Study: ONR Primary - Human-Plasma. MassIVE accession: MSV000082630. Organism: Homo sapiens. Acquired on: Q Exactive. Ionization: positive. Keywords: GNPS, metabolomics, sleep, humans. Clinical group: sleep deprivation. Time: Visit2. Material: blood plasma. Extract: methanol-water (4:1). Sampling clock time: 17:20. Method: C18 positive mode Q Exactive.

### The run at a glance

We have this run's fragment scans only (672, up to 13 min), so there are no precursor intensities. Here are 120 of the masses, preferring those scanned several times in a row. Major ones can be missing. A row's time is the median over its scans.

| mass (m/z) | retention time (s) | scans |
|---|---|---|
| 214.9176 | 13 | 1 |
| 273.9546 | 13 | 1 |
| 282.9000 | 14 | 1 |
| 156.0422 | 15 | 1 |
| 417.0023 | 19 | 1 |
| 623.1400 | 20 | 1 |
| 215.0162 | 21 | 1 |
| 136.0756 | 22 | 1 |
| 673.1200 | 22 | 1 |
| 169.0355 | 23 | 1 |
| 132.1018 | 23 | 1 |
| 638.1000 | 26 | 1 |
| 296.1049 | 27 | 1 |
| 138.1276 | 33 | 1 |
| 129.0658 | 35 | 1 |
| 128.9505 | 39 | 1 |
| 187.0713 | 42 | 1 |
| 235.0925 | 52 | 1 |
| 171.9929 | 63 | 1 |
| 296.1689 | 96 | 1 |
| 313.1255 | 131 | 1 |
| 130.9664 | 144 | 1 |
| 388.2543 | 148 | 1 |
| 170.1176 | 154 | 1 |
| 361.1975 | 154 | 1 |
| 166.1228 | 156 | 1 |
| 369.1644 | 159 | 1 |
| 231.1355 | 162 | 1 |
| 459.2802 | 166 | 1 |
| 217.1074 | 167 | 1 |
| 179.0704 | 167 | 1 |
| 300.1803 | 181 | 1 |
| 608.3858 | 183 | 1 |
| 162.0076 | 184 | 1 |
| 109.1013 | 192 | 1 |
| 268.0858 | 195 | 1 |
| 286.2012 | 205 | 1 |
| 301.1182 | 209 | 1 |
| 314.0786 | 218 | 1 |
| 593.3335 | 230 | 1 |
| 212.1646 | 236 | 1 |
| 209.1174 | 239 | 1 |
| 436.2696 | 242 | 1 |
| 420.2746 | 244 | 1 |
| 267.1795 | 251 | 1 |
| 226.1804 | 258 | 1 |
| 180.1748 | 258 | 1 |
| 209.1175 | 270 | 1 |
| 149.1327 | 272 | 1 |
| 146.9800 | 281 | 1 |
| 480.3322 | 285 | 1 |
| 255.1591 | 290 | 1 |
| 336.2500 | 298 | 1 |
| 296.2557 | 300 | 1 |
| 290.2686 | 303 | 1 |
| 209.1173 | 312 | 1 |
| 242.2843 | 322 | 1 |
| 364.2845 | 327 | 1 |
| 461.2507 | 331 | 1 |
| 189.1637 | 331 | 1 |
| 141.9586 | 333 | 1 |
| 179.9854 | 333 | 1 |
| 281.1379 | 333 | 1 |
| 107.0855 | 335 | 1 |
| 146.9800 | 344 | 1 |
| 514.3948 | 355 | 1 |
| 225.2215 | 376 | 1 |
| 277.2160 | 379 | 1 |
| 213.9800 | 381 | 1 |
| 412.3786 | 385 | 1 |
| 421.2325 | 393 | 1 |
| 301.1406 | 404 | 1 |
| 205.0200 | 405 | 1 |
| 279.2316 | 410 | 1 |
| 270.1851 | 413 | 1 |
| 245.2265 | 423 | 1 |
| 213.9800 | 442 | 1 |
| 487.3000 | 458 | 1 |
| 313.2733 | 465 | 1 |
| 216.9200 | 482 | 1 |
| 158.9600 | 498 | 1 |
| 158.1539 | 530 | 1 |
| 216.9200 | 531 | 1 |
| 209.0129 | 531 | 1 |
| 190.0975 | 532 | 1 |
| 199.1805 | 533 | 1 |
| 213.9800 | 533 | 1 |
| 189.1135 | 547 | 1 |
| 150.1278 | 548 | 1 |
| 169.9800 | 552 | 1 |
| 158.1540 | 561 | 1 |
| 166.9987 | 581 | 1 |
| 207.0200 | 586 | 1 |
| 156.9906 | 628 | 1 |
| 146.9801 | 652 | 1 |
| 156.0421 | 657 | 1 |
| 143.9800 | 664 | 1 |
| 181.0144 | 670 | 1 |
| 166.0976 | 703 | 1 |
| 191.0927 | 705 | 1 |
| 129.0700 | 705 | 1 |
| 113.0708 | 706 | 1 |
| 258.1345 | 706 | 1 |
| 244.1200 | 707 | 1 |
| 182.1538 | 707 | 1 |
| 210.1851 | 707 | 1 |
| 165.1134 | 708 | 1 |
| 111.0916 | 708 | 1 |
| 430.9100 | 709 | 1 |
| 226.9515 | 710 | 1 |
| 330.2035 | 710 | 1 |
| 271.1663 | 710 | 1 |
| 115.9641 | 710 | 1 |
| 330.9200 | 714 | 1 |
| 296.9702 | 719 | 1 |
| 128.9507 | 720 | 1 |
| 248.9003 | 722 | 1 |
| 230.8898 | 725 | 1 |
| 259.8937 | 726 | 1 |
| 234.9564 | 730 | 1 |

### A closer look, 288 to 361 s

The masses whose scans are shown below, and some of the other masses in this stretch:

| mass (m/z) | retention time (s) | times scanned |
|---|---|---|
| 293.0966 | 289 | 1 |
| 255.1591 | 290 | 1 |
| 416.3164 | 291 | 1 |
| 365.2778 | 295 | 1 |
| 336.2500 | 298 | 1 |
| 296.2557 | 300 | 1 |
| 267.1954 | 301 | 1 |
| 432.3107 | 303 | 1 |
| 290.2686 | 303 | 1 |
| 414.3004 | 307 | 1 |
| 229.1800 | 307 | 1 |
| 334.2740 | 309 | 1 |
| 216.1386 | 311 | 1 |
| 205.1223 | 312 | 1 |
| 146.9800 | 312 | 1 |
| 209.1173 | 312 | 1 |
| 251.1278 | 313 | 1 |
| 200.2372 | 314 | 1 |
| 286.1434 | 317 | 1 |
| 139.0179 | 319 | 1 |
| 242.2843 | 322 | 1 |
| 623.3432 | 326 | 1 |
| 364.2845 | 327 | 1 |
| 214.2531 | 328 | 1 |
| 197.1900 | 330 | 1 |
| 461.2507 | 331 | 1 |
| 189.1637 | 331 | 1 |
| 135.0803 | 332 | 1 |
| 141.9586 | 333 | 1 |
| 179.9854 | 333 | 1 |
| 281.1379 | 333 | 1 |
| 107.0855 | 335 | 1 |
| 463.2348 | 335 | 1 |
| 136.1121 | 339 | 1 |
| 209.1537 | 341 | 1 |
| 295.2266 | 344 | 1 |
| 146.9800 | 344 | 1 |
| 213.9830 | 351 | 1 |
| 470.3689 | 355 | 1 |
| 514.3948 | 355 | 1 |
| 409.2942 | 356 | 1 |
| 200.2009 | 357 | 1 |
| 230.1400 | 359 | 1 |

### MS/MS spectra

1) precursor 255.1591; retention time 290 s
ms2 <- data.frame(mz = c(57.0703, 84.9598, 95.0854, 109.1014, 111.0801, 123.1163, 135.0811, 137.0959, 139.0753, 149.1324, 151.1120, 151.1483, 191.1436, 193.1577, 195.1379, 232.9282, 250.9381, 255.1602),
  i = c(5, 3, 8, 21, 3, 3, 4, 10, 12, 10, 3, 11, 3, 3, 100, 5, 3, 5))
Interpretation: C14H23O4+; most likely C14H22O4 as [M+H]+. No structure assigned.
Assigned peaks:
  255.1602 C14H23O4+ precursor
  195.1379 C12H19O2+
  151.1483 C11H19+
  149.1324 C11H17+
  139.0753 C8H11O2+
  137.0959 C9H13O+
  109.1014 C8H13+
  95.0854 C7H11+
  57.0703 C4H9+

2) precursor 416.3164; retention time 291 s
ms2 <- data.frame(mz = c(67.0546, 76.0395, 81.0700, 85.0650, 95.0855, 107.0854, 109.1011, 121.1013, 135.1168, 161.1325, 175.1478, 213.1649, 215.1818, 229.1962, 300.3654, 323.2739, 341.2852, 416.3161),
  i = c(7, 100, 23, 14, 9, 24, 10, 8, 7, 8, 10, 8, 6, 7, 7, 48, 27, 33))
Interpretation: Ion formula C26H42NO3+; adduct and structure open. Likely class: Steroids and steroid derivatives.
Assigned peaks:
  416.3161 C26H42NO3+ precursor
  341.2852 C24H37O+
  323.2739 C24H35+
  175.1478 C13H19+
  161.1325 C12H17+
  135.1168 C10H15+
  121.1013 C9H13+
  109.1011 C8H13+
  107.0854 C8H11+
  95.0855 C7H11+
  85.0650 C5H9O+
  81.0700 C6H9+
  76.0395 C2H6NO2+
  67.0546 C5H7+

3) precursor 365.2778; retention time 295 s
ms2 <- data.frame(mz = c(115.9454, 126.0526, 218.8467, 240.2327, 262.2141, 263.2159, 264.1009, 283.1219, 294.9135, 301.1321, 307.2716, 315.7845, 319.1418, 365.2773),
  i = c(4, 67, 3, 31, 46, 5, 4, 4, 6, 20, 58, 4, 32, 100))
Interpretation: [M+Na]+ of C19H38N2O3: Lauramidopropyl betaine, CCCCCCCCCCCC(=O)NCCC[N+](C)(C)CC(=O)[O-], or an isomer much like it. Likely class: Carboxylic acids and derivatives.
Assigned peaks:
  365.2773 C19H38N2NaO3+ precursor
  307.2716 C17H36N2NaO+
  262.2141 C15H29NNaO+
  240.2327 C15H30NO+
  126.0526 C4H9NNaO2+

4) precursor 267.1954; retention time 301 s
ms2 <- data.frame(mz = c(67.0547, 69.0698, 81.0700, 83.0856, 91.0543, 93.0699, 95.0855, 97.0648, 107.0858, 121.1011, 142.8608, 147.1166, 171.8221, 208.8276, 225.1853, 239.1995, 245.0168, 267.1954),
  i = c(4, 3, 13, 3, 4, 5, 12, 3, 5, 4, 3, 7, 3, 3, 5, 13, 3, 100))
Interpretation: Ion formula C16H27O3+; adduct and structure open.
Assigned peaks:
  267.1954 C16H27O3+ precursor
  225.1853 C14H25O2+
  147.1166 C11H15+
  121.1011 C9H13+
  107.0858 C8H11+
  97.0648 C6H9O+
  95.0855 C7H11+
  93.0699 C7H9+
  91.0543 C7H7+
  83.0856 C6H11+
  81.0700 C6H9+
  69.0698 C5H9+
  67.0547 C5H7+

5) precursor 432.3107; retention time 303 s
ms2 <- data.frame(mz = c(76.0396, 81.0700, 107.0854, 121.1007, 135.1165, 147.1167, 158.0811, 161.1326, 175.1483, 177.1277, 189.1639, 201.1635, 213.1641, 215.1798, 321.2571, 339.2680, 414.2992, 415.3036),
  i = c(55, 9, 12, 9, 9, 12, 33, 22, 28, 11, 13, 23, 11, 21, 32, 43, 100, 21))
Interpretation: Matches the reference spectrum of Glycoursodeoxycholic acid. Formula C26H43NO5, ion [M+H-H2O]+, structure C12(C)CCC3C(C(O)CC4CC(O)CCC43C)C1CCC2C(C)CCC(=O)NCC(=O)O. Belongs to Steroids and steroid derivatives.
Assigned peaks:
  414.2992 C26H40NO3+
  339.2680 C24H35O+
  321.2571 C24H33+
  215.1798 C16H23+
  213.1641 C16H21+
  201.1635 C15H21+
  189.1639 C14H21+
  177.1277 C12H17O+
  175.1483 C13H19+
  161.1326 C12H17+
  158.0811 C7H12NO3+ (*C(C)CCC(=O)NCC(=O)O)
  147.1167 C11H15+
  135.1165 C10H15+
  121.1007 C9H13+
  107.0854 C8H11+
  81.0700 C6H9+
  76.0396 C2H6NO2+

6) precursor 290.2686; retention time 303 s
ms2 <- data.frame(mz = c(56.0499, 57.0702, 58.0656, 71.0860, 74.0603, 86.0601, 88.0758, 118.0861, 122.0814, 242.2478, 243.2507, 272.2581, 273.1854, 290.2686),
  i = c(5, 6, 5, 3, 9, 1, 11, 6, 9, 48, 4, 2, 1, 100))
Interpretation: C16H36NO3+; most likely C16H35NO3 as [M+H]+. No structure assigned. Likely class: Organonitrogen compounds.
Structure candidates for C16H35NO3 [M+H]+, most likely first:
  N,N-bis(2-hydroxyethyl)dodecan-1-amine oxide, CCCCCCCCCCCC[N+]([O-])(CCO)CCO (49%)
  none of these (51%)
Assigned peaks:
  290.2686 C16H36NO3+ precursor
  242.2478 C15H32NO+
  122.0814 C4H12NO3+
  118.0861 C5H12NO2+
  88.0758 C4H10NO+
  74.0603 C3H8NO+
  71.0860 C5H11+
  58.0656 C3H8N+
  57.0702 C4H9+
  56.0499 C3H6N+

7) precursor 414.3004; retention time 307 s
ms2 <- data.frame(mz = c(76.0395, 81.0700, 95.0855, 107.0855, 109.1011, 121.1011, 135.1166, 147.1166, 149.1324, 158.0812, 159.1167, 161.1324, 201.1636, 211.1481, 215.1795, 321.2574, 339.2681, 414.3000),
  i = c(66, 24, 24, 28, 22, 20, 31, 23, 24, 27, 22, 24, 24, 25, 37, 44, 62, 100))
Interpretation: Comes out with scan 5, and the two masses fit one molecule, C26H43NO5, as [M+H-H2O]+ there and [M+H-2H2O]+ here. The ion is then C26H40NO3+.
Assigned peaks:
  414.3000 C26H40NO3+ precursor
  339.2681 C24H35O+
  321.2574 C24H33+
  215.1795 C16H23+
  211.1481 C16H19+
  201.1636 C15H21+
  161.1324 C12H17+
  159.1167 C12H15+
  158.0812 C7H12NO3+
  149.1324 C11H17+
  147.1166 C11H15+
  135.1166 C10H15+
  121.1011 C9H13+
  109.1011 C8H13+
  107.0855 C8H11+
  95.0855 C7H11+
  81.0700 C6H9+
  76.0395 C2H6NO2+

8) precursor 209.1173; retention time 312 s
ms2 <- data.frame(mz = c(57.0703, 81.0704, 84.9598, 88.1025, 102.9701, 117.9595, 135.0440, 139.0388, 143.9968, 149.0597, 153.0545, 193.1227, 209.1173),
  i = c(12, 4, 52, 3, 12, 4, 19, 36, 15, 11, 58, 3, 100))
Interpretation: Ion formula C12H17O3+; adduct and structure open.
Structure candidates for C12H16O3 [M+H]+, most likely first:
  1-(2,4-dihydroxyphenyl)-3-methylpentan-1-one, CCC(C)CC(=O)c1ccc(O)cc1O (11%)
  1-(2,4-dihydroxyphenyl)-3,3-dimethylbutan-1-one, CC(C)(C)CC(=O)c1ccc(O)cc1O (3%)
  none of these (86%)
Assigned peaks:
  209.1173 C12H17O3+ precursor
  153.0545 C8H9O3+
  149.0597 C9H9O2+
  139.0388 C7H7O3+
  135.0440 C8H7O2+
  81.0704 C6H9+
  57.0703 C4H9+

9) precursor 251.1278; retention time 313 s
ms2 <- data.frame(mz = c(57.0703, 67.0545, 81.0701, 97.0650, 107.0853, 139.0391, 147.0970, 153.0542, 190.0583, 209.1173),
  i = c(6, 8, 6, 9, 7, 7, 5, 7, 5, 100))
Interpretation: Ion formula C14H19O4+; adduct and structure open.
Structure candidates, most likely first:
  CCCCCc1oc(CCC(=O)O)c(C(=O)O)c1C as [M+H-H2O]+ (12%)
  (7-methoxy-2,2-dimethyl-3,4-dihydrochromen-6-yl) acetate, COc1cc2c(cc1OC(C)=O)CCC(C)(C)O2 as [M+H]+ (10%)
  none of these (78%)
Assigned peaks:
  209.1173 C12H17O3+
  153.0542 C8H9O3+
  139.0391 C7H7O3+
  107.0853 C8H11+
  97.0650 C6H9O+
  81.0701 C6H9+
  67.0545 C5H7+
  57.0703 C4H9+

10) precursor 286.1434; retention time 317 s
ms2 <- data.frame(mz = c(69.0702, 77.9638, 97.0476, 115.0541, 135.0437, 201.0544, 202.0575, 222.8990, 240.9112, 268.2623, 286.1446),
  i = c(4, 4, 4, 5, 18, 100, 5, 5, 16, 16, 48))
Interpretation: Ion formula C17H20NO3+; adduct and structure open. Likely class: Benzodioxoles.
Assigned peaks:
  286.1446 C17H20NO3+ precursor
  201.0544 C12H9O3+
  135.0437 C8H7O2+
  115.0541 C9H7+
  69.0702 C5H9+

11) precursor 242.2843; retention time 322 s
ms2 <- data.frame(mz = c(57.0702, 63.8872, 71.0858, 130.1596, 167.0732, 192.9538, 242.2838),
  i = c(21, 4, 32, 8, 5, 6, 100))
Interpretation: Ion formula C16H36N+; adduct and structure open. Likely class: Organonitrogen compounds.
Assigned peaks:
  242.2838 C16H36N+ precursor
  130.1596 C8H20N+
  71.0858 C5H11+
  57.0702 C4H9+

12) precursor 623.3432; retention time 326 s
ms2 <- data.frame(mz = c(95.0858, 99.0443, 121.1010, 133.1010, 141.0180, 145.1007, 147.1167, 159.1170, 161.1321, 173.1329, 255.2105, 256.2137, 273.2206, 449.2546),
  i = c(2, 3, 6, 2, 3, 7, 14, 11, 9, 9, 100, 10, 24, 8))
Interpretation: C33H51O11+; most likely C33H50O11 as [M+H]+. No structure assigned. Likely class: Steroids and steroid derivatives.
Structure candidates for C33H50O11 [M+H]+, most likely first:
  CC1C2C(CC3C4CCC5CC(OC6OC(C(=O)O)C(O)C(O)C6O)CCC5(C)C4CCC32C)OC12CCC(C(=O)O)CO2 (in silico) (14%)
  none of these (86%)
Assigned peaks:
  449.2546 C25H37O7+
  273.2206 C19H29O+
  255.2105 C19H27+
  173.1329 C13H17+
  161.1321 C12H17+
  159.1170 C12H15+
  147.1167 C11H15+
  145.1007 C11H13+
  121.1010 C9H13+

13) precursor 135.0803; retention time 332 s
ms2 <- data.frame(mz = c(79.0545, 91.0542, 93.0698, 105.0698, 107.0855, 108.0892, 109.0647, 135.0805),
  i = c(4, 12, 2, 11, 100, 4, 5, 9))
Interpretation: Ion formula C9H11O+; adduct and structure open. Likely class: Benzene and substituted derivatives.
Assigned peaks:
  135.0805 C9H11O+ precursor
  109.0647 C7H9O+
  107.0855 C8H11+
  105.0698 C8H9+
  91.0542 C7H7+

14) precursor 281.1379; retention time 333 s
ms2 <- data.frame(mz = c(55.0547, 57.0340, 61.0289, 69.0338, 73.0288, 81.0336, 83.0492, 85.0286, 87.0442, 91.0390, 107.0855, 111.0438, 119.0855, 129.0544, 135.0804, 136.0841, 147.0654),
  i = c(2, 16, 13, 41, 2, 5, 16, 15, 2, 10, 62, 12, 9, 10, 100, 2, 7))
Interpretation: Ion formula C15H21O5+; adduct and structure open.
Structure candidates for C15H22O6 [M+H-H2O]+, most likely first:
  Cc1ccc(C2OC(CO)C(O)C(C(O)CO)O2)cc1C (27%)
  Cc1ccc(C2OCC(O)C(C(O)C(O)CO)O2)cc1C (9%)
  Cc1ccc(C2OCC(O)C(C(O)C(O)CO)O2)c(C)c1 (7%)
  none of these (57%)
Assigned peaks:
  147.0654 C6H11O4+
  135.0804 C9H11O+
  129.0544 C6H9O3+
  119.0855 C9H11+
  111.0438 C6H7O2+
  107.0855 C8H11+
  91.0390 C3H7O3+
  85.0286 C4H5O2+
  83.0492 C5H7O+
  81.0336 C5H5O+
  69.0338 C4H5O+
  61.0289 C2H5O2+
  57.0340 C3H5O+

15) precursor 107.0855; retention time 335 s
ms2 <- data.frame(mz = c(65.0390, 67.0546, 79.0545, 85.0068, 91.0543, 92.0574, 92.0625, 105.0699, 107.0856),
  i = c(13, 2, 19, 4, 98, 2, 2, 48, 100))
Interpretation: Ion formula C8H11+; adduct and structure open.
Assigned peaks:
  107.0856 C8H11+ precursor
  91.0543 C7H7+
  79.0545 C6H7+
  65.0390 C5H5+

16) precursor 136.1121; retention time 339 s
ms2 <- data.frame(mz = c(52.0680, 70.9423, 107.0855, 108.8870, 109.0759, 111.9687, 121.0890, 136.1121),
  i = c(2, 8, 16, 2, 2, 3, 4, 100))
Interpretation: Ion formula C9H14N+; adduct and structure open.
Assigned peaks:
  136.1121 C9H14N+ precursor
  121.0890 C8H11N+•
  107.0855 C8H11+

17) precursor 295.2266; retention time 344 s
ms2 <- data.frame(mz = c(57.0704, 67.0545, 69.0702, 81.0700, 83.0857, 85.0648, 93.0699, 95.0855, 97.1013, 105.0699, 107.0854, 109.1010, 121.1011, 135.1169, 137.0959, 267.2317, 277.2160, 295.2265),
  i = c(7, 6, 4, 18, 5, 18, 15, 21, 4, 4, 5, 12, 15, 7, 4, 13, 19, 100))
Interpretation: Ion formula C18H31O3+; adduct and structure open.
Assigned peaks:
  295.2265 C18H31O3+ precursor
  277.2160 C18H29O2+
  267.2317 C17H31O2+
  137.0959 C9H13O+
  135.1169 C10H15+
  121.1011 C9H13+
  109.1010 C8H13+
  107.0854 C8H11+
  105.0699 C8H9+
  97.1013 C7H13+
  95.0855 C7H11+
  93.0699 C7H9+
  85.0648 C5H9O+
  83.0857 C6H11+
  81.0700 C6H9+
  69.0702 C5H9+
  67.0545 C5H7+
  57.0704 C4H9+

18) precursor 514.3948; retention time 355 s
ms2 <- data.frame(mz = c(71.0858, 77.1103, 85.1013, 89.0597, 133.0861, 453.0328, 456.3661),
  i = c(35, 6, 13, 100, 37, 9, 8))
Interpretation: C25H56NO9+; most likely C25H52O9 as [M+NH4]+. No structure assigned. Likely class: Organooxygen compounds.
Structure candidates for C25H52O9 [M+NH4]+, most likely first:
  CCCCCCCCCOCCOCCOCCOCCOCCOCCOCCOCCO (46%)
  CC(C)CCCCCCOCCOCCOCCOCCOCCOCCOCCOCCO (in silico) (3%)
  none of these (51%)
Assigned peaks:
  133.0861 C6H13O3+
  89.0597 C4H9O2+
  85.1013 C6H13+
  71.0858 C5H11+

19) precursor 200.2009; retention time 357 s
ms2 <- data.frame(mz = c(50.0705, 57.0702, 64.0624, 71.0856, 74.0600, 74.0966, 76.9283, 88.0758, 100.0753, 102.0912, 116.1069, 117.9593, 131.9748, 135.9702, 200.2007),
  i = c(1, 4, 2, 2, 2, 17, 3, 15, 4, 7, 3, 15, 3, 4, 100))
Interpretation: C12H26NO+; most likely C12H25NO as [M+H]+. No structure assigned. Likely class: Fatty Acyls.
Structure candidates for C12H25NO [M+H]+, most likely first:
  N,N-diethyloctanamide, CCCCCCCC(=O)N(CC)CC (9%)
  Dodecanamide, CCCCCCCCCCCC(N)=O (7%)
  none of these (84%)
Assigned peaks:
  200.2007 C12H26NO+ precursor
  116.1069 C6H14NO+
  102.0912 C5H12NO+
  100.0753 C5H10NO+
  88.0758 C4H10NO+
  74.0966 C4H12N+
  74.0600 C3H8NO+
  71.0856 C5H11+
  57.0702 C4H9+

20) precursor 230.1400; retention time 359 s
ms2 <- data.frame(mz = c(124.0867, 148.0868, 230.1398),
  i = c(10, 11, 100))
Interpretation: Ion formula C12H16N5+; adduct and structure open.
Assigned peaks:
  230.1398 C12H16N5+ precursor
  148.0868 C8H10N3+
  124.0867 C6H10N3+

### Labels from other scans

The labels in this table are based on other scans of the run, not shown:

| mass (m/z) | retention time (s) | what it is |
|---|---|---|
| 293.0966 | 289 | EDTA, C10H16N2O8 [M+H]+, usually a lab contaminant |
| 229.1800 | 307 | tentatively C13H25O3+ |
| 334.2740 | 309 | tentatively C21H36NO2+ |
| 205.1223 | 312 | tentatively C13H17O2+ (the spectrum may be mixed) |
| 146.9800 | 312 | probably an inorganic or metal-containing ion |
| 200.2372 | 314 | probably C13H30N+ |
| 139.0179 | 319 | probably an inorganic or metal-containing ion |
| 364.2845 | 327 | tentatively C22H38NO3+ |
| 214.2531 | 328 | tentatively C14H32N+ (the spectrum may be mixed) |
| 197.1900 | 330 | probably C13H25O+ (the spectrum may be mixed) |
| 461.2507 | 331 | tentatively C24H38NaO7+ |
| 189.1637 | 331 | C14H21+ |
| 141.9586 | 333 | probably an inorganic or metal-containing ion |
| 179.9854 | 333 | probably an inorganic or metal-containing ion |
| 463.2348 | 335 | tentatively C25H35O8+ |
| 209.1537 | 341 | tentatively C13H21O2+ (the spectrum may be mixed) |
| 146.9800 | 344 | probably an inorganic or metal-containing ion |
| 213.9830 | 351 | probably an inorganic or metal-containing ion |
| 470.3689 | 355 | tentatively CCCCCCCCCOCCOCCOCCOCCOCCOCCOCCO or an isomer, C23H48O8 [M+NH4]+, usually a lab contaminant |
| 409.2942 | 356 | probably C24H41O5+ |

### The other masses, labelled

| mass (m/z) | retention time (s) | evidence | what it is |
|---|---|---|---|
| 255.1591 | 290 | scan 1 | probably C14H22O4 [M+H]+ |
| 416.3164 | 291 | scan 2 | C26H42NO3+ |
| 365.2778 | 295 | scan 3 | Lauramidopropyl betaine or an isomer, C19H38N2O3 [M+Na]+, usually a lab contaminant |
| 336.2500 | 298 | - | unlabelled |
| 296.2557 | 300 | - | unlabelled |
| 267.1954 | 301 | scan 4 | C16H27O3+ |
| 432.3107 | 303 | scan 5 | putatively Glycoursodeoxycholic acid, C26H43NO5 [M+H-H2O]+ |
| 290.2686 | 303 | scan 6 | probably C16H35NO3 [M+H]+ |
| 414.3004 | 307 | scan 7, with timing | probably [M+H-2H2O]+ of the molecule that gives 432.3107 (putatively Glycoursodeoxycholic acid) |
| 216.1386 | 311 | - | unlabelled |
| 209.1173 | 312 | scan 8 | C12H17O3+ |
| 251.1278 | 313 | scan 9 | C14H19O4+ |
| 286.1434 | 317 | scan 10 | C17H20NO3+ |
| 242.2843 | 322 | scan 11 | C16H36N+ |
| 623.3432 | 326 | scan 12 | probably C33H50O11 [M+H]+ |
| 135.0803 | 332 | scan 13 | C9H11O+ |
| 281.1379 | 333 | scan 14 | C15H21O5+ |
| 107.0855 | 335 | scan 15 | C8H11+ |
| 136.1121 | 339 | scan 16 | C9H14N+ |
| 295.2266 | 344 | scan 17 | C18H31O3+ |
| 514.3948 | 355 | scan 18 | probably C25H52O9 [M+NH4]+ |
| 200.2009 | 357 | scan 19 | probably C12H25NO [M+H]+ |
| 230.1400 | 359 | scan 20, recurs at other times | C12H16N5+ (perhaps background, or a peak's tail) |

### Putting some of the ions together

- At 303 s, 2 masses probably come from one molecule, putatively Glycoursodeoxycholic acid (C26H43NO5): 432.3107 [M+H-H2O]+ and 414.3004 [M+H-2H2O]+.